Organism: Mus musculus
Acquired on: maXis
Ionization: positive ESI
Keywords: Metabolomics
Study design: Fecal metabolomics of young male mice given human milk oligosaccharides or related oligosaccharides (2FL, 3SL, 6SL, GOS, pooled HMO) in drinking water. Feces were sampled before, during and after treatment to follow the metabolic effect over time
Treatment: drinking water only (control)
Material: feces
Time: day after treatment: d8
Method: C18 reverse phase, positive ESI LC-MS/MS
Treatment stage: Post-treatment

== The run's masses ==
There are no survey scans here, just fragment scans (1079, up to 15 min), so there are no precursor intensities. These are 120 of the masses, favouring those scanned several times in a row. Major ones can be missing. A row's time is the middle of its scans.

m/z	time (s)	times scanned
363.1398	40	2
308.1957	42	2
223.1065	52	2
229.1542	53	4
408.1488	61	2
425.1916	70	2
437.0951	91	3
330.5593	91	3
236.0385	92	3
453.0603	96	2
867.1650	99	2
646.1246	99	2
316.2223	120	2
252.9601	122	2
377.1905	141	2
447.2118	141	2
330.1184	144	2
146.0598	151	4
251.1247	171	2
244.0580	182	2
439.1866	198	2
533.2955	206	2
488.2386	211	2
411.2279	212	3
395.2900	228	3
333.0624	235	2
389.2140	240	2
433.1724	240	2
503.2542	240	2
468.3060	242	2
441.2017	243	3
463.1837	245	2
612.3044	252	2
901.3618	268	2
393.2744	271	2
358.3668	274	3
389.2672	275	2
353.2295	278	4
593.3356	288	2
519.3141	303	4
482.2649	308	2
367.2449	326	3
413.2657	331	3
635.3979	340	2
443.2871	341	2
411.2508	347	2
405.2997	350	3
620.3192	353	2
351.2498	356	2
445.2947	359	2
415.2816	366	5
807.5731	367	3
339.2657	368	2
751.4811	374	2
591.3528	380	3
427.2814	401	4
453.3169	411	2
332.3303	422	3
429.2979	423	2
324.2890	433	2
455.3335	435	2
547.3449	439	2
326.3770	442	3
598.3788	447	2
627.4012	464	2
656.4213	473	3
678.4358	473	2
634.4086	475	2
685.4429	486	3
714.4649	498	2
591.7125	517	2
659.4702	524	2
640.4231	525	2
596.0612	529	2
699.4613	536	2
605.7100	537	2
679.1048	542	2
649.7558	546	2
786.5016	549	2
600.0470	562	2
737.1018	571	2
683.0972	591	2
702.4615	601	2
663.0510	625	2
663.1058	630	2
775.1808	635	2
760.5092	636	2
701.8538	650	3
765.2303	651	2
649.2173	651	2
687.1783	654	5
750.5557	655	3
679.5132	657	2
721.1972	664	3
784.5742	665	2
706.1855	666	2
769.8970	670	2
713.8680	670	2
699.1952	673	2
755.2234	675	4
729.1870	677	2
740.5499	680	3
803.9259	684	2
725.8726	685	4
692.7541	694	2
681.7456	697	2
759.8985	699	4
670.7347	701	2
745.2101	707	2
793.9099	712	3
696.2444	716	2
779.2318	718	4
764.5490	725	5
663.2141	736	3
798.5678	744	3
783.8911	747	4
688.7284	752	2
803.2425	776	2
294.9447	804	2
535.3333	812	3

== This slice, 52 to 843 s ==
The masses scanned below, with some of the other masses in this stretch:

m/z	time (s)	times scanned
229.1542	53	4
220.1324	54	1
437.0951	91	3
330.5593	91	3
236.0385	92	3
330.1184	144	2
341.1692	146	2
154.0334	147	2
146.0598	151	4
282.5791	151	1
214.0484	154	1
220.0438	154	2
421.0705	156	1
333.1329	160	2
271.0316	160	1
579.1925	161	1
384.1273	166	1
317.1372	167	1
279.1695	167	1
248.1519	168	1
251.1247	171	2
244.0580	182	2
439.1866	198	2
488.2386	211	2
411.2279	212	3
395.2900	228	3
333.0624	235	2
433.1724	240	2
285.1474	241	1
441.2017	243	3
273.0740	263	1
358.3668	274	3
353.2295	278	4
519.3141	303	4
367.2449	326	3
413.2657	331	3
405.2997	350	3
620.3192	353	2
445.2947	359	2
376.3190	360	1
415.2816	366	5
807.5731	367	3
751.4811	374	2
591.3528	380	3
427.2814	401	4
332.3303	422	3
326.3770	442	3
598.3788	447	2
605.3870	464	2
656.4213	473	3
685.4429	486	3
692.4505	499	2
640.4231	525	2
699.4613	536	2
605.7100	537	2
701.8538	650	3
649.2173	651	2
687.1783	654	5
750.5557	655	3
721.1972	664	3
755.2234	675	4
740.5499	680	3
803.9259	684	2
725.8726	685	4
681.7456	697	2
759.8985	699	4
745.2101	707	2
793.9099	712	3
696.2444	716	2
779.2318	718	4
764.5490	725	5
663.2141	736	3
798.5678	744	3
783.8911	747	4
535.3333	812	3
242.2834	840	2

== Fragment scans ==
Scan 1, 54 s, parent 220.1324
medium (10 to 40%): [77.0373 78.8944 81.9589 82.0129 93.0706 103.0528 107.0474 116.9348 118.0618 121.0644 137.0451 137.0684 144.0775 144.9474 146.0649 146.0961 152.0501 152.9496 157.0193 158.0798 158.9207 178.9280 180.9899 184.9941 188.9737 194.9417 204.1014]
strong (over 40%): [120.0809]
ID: Tentative composition C13H18NO2+. Much of the strong signal is not assigned to this ion.

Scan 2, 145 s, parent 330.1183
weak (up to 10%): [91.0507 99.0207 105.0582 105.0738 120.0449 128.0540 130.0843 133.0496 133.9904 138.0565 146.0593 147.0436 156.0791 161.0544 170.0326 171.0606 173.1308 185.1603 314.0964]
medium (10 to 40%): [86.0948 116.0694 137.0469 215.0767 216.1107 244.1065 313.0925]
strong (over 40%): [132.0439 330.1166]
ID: Tentative composition C15H16N5O4+. A better scan would help confirm this. Confidence 0.85.
Assigned peaks: 91.0507 C2H7N2O2+; 116.0694 C5H10NO2+; 120.0449 C7H6NO+; 132.0439 C8H6NO+; 146.0593 C9H8NO+; 147.0436 C9H7O2+; 156.0791 C11H10N+; 161.0544 C5H9N2O4+; 215.0767 C7H11N4O4+; 244.1065 C13H14N3O2+ (loss of C2H2N2O2); 313.0925 C15H13N4O4+ (loss of NH3); 330.1166 C15H16N5O4+ precursor

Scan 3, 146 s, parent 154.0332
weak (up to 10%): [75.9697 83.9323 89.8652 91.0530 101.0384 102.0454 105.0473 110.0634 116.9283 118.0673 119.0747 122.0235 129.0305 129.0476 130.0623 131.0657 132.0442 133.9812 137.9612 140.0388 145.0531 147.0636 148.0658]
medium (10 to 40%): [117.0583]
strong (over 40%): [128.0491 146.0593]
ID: Formula: undetermined. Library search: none.

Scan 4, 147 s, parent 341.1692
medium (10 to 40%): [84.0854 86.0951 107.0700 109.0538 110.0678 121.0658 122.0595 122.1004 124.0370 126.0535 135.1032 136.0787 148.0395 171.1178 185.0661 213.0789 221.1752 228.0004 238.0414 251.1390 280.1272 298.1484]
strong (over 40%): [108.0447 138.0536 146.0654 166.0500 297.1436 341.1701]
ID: Fragments with one fitting formula: 121.0658 C8H9O+, 107.0700 C4H11O3+, 86.0951 C5H12N+. Formula: undetermined. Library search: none.

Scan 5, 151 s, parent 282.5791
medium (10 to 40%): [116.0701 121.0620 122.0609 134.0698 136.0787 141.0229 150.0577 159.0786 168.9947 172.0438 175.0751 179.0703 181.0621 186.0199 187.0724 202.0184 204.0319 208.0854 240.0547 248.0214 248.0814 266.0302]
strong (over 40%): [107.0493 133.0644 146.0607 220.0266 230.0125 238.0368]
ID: Formula: undetermined. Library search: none.

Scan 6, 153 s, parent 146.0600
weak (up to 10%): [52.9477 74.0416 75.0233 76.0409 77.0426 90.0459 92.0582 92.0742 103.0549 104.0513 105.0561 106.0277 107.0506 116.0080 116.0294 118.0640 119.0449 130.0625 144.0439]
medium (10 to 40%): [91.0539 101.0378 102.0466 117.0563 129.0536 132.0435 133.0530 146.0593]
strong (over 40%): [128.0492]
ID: The ion is C9H8NO+. A better scan would help confirm this. Confidence 0.98.
Assigned peaks: 91.0539 C7H7+ (loss of C2HNO); 101.0378 C8H5+ (loss of CH3NO); 103.0549 C8H7+ (loss of HNCO); 118.0640 C8H8N+ (loss of CO); 128.0492 C9H6N+ (loss of H2O); 132.0435 C8H6NO+ (loss of CH2); 146.0593 C9H8NO+ precursor

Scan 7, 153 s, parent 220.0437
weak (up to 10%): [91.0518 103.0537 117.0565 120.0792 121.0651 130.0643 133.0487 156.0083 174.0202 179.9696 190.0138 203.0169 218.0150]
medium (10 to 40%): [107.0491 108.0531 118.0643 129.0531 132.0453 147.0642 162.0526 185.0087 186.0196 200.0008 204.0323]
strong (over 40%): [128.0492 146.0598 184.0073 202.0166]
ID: Tentative composition C11H10NO2S+. A better scan would help confirm this.

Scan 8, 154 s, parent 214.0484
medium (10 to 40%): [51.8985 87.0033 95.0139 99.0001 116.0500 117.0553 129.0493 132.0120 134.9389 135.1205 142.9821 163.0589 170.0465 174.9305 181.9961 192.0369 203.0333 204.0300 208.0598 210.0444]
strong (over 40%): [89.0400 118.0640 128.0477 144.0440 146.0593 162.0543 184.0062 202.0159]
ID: Losses from the precursor: C3H2O3 to 128.0477. Fragments with one fitting formula: 116.0500 C8H6N+. Formula: undetermined. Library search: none.

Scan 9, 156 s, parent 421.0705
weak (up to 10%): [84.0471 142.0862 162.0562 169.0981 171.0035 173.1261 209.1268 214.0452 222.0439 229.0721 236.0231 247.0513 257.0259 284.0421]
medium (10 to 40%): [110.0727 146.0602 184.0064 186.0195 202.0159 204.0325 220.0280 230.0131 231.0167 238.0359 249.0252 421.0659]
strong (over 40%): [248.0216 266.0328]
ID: Candidate ion formulas, none certain: C18H17N2O8S+, score 0.25. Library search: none.

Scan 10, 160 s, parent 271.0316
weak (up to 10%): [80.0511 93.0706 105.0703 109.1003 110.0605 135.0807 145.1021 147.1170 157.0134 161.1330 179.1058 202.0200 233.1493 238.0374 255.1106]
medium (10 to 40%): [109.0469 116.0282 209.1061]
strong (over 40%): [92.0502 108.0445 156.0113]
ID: [M+H]+ of C9H10N4O2S2; best candidate, uncertain: sulfamethizole, Cc1nnc(NS(=O)(=O)c2ccc(N)cc2)s1. A better scan would help confirm this. Confidence 0.54.
Assigned peaks: 92.0502 C6H6N+; 108.0445 C6H6NO+; 110.0605 C6H8NO+; 116.0282 C3H6N3S+; 156.0113 C6H6NO2S+
Ranked candidates for C9H10N4O2S2 [M+H]+: 54% sulfamethizole, Cc1nnc(NS(=O)(=O)c2ccc(N)cc2)s1; 46% other

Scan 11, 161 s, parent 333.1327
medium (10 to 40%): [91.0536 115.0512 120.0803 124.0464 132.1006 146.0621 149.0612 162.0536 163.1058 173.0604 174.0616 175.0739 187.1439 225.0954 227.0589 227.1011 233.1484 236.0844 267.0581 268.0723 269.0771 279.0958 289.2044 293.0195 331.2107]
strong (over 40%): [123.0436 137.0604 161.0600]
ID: Fragments with one fitting formula: 120.0803 C8H10N+. Commonly read as 120.0803 (phenylalanine immonium), though other structures fit. Formula: undetermined. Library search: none.

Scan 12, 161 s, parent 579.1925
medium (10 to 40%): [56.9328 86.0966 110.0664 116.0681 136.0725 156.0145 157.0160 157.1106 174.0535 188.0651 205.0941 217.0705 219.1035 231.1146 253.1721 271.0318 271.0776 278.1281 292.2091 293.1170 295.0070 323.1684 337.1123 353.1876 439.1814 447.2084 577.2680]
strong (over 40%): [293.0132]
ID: Fragments with one fitting formula: 86.0966 C5H12N+. Formula: undetermined. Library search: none.

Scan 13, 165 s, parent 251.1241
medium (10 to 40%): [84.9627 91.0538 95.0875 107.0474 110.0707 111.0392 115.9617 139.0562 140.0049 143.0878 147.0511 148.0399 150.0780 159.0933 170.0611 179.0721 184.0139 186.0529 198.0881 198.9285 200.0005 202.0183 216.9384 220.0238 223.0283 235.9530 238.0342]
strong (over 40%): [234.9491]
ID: Tentative composition C12H20NaO4+. The call may need more than this one scan. Much of the strong signal is not assigned to this ion.

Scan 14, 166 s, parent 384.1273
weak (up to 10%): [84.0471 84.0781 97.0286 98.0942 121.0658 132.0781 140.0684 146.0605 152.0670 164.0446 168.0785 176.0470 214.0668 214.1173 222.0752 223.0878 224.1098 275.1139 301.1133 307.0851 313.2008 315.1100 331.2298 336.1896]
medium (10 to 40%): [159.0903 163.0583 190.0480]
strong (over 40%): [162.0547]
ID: Tentative composition C17H22NO9+. A better scan would help confirm this. Confidence 0.70.
Assigned peaks: 97.0286 C5H5O2+; 121.0658 C8H9O+; 146.0605 C9H8NO+; 162.0547 C9H8NO2+; 190.0480 C10H8NO3+; 222.0752 C11H12NO4+

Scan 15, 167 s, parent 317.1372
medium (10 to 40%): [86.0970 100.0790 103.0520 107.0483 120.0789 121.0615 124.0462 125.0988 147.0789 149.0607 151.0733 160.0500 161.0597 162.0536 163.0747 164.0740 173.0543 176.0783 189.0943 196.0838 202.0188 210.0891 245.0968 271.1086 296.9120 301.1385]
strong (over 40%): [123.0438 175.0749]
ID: Fragments with one fitting formula: 86.0970 C5H12N+. Formula: undetermined. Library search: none.

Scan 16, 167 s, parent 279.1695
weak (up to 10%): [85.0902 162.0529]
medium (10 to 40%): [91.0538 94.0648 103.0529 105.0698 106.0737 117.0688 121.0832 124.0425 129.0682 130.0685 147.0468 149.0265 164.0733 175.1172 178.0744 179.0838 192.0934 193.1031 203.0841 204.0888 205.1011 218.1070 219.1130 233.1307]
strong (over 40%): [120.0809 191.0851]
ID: Tentative composition C15H23N2O3+. Confidence 0.56.
Assigned peaks: 91.0538 C7H7+; 94.0648 C6H8N+; 103.0529 C8H7+; 105.0698 C8H9+; 117.0688 C9H9+; 120.0809 C8H10N+; 179.0838 C14H11+; 219.1130 C12H15N2O2+ (loss of C3H8O)

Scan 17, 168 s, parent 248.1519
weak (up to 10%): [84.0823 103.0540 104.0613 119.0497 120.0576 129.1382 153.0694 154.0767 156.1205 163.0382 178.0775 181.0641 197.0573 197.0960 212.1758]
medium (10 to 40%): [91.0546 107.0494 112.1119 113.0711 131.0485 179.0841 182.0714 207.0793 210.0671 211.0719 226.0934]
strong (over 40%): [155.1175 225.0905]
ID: Fragments with one fitting formula: 113.0711 C5H9N2O+, 112.1119 C7H14N+. Formula: undetermined. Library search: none.

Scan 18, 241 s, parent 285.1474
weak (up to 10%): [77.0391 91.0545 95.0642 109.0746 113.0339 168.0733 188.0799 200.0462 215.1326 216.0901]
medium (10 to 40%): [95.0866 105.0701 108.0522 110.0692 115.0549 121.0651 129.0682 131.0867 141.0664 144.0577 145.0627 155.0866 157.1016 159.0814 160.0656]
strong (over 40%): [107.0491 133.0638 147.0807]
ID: Tentative composition C18H21O3+. Confidence 0.87.
Assigned peaks: 77.0391 C6H5+; 91.0545 C7H7+; 95.0866 C7H11+; 105.0701 C8H9+; 107.0491 C7H7O+; 115.0549 C9H7+; 121.0651 C8H9O+; 133.0638 C9H9O+; 147.0807 C10H11O+; 157.1016 C12H13+; 159.0814 C11H11O+

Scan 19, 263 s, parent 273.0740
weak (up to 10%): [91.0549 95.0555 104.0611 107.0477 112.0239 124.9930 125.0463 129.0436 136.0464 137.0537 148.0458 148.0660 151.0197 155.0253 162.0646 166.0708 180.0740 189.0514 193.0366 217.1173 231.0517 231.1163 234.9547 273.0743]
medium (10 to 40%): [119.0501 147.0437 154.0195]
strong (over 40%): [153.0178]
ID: Tentative composition C15H13O5+. Confidence 0.86.
Assigned peaks: 91.0549 C7H7+; 107.0477 C7H7O+; 119.0501 C8H7O+; 147.0437 C9H7O2+; 153.0178 C7H5O4+; 273.0743 C15H13O5+ precursor
Ranked candidates for C15H12O5 [M+H]+: 11% Naringenin chalcone, O=C(C=Cc1ccc(O)cc1)c1c(O)cc(O)cc1O; 6% naringenin, O=C1CC(c2ccc(O)cc2)Oc2cc(O)cc(O)c21; 83% other

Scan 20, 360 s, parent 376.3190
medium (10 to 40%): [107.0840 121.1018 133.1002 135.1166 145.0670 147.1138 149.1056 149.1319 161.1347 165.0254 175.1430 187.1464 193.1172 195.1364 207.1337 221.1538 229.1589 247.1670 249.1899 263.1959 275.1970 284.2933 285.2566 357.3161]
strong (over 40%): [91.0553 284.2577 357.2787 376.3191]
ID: Losses from the precursor: C3H9NO2 to 285.2566. Fragments with one fitting formula: 149.1319 C11H17+, 135.1166 C10H15+, 121.1018 C9H13+, 91.0553 C7H7+. Commonly read as 91.0553 (benzyl or tropylium), though other structures fit. Candidate ion formulas, none certain: C24H42NO2+, score 0.31. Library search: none.

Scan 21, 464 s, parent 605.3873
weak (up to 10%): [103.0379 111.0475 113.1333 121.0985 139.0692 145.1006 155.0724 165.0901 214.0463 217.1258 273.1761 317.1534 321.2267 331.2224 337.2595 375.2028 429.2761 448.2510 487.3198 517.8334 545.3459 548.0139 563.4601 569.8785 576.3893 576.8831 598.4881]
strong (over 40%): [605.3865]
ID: Fragments with one fitting formula: 145.1006 C11H13+, 113.1333 C8H17+, 103.0379 C4H7O3+. Formula: undetermined. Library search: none.

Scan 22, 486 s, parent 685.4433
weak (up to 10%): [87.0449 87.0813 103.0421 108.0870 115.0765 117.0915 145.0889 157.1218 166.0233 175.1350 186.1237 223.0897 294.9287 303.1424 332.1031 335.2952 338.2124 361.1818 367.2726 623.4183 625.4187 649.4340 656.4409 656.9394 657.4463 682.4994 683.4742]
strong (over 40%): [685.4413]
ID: Losses from the precursor: CO to 657.4463, C2H4O2 to 625.4187. Fragments with one fitting formula: 166.0233 C6H4N3O3+, 117.0915 C6H13O2+, 87.0813 C5H11O+, 87.0449 C4H7O2+. Formula: undetermined. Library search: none.

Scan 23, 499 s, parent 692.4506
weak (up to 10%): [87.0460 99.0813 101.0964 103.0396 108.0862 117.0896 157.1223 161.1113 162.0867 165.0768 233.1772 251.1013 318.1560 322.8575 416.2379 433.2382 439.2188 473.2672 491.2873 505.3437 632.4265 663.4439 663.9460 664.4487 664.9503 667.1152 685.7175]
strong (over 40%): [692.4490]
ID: Losses from the precursor: C2H4O2 to 632.4265. Fragments with one fitting formula: 99.0813 C6H11O+. Formula: undetermined. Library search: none.

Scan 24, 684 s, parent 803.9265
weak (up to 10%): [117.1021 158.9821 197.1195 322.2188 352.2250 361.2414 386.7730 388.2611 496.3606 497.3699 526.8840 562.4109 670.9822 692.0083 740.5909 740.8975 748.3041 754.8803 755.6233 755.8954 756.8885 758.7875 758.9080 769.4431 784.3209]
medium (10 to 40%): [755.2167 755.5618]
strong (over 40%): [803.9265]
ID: Losses from the precursor: CH3NO to 758.9080. Fragments with one fitting formula: 117.1021 C5H13N2O+. Formula: undetermined. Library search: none.

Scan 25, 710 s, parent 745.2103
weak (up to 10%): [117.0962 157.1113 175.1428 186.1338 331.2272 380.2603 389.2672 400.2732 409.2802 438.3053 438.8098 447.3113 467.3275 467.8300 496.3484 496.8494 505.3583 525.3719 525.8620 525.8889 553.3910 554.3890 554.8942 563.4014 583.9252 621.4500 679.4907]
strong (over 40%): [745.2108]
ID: Formula: undetermined. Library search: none.

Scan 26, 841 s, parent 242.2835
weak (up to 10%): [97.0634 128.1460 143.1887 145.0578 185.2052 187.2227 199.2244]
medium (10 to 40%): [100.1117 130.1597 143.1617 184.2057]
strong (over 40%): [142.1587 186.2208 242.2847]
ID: Likely Tetrabutylammonium, CCCC[N+](CCCC)(CCCC)CCCC (C16H36N, [M]+). Confidence 0.81. Class: Organonitrogen compounds.
Assigned peaks: 100.1117 C6H14N+; 130.1597 C8H20N+; 142.1587 C9H20N+; 184.2057 C12H26N+ (loss of C4H10); 186.2208 C12H28N+ (loss of C4H8); 242.2847 C16H36N+ precursor
Ranked candidates for C16H36N [M]+: 81% Tetrabutylammonium, CCCC[N+](CCCC)(CCCC)CCCC; 19% other

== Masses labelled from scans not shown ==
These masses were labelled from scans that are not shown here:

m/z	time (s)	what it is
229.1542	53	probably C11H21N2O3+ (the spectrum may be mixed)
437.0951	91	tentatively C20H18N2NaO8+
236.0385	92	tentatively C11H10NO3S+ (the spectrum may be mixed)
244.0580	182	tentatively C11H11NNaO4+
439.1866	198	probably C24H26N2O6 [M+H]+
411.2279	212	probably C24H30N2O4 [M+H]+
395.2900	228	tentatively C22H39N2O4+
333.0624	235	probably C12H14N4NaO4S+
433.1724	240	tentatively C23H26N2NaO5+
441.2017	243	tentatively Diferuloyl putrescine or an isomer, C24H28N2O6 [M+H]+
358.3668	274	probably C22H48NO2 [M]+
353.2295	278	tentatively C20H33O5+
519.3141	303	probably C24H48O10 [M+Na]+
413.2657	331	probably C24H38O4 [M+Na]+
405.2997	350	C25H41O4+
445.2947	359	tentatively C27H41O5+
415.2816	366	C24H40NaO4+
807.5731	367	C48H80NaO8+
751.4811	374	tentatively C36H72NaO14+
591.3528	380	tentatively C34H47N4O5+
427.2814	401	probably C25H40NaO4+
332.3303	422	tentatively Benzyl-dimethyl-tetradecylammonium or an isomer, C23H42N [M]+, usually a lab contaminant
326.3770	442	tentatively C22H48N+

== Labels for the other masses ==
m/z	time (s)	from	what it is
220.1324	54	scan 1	tentatively C13H18NO2+ (the spectrum may be mixed)
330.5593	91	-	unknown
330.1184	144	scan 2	tentatively C15H16N5O4+
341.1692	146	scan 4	unknown
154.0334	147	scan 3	unknown
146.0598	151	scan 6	probably C9H8NO+
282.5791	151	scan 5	unknown
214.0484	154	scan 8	unknown
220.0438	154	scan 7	tentatively C11H10NO2S+
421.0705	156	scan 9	unknown
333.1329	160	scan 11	unknown
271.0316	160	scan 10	tentatively sulfamethizole, C9H10N4O2S2 [M+H]+, often an added standard
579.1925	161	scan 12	unknown
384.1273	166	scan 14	tentatively C17H22NO9+
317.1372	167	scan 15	unknown
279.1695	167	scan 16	tentatively C15H23N2O3+
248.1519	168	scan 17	unknown
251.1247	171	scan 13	tentatively C12H20NaO4+ (the spectrum may be mixed)
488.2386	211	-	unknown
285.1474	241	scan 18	tentatively C18H21O3+
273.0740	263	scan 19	tentatively C15H13O5+
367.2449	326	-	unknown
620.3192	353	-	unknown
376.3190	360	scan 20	unknown
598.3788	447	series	likely a PEG-type polymer or detergent, one of a series with steps of C2H4O
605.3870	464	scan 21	unknown
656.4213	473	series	likely a PEG-type polymer or detergent, one of a series with steps of C2H4O
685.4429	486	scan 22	unknown
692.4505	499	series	likely a PEG-type polymer or detergent, one of a series with steps of C2H4O
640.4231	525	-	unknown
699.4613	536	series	likely a PEG-type polymer or detergent, one of a series with steps of C2H4O
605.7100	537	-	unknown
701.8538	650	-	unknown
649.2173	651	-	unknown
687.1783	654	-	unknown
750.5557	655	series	likely a PEG-type polymer or detergent, one of a series with steps of C2H4O
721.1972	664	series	likely a PEG-type polymer or detergent, one of a series with steps of C2H4O
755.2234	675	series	likely a PEG-type polymer or detergent, one of a series with steps of C2H4O
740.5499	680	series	likely a PEG-type polymer or detergent, one of a series with steps of C2H4O
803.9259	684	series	likely a PEG-type polymer or detergent, one of a series with steps of C2H4O
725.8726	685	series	likely a PEG-type polymer or detergent, one of a series with steps of C2H4O
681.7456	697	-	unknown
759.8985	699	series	likely a PEG-type polymer or detergent, one of a series with steps of C2H4O
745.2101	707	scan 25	unknown
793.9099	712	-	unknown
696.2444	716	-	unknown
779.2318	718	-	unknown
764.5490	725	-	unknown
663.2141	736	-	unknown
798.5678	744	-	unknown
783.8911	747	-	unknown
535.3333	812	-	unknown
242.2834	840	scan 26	likely Tetrabutylammonium, C16H36N [M]+, usually a lab contaminant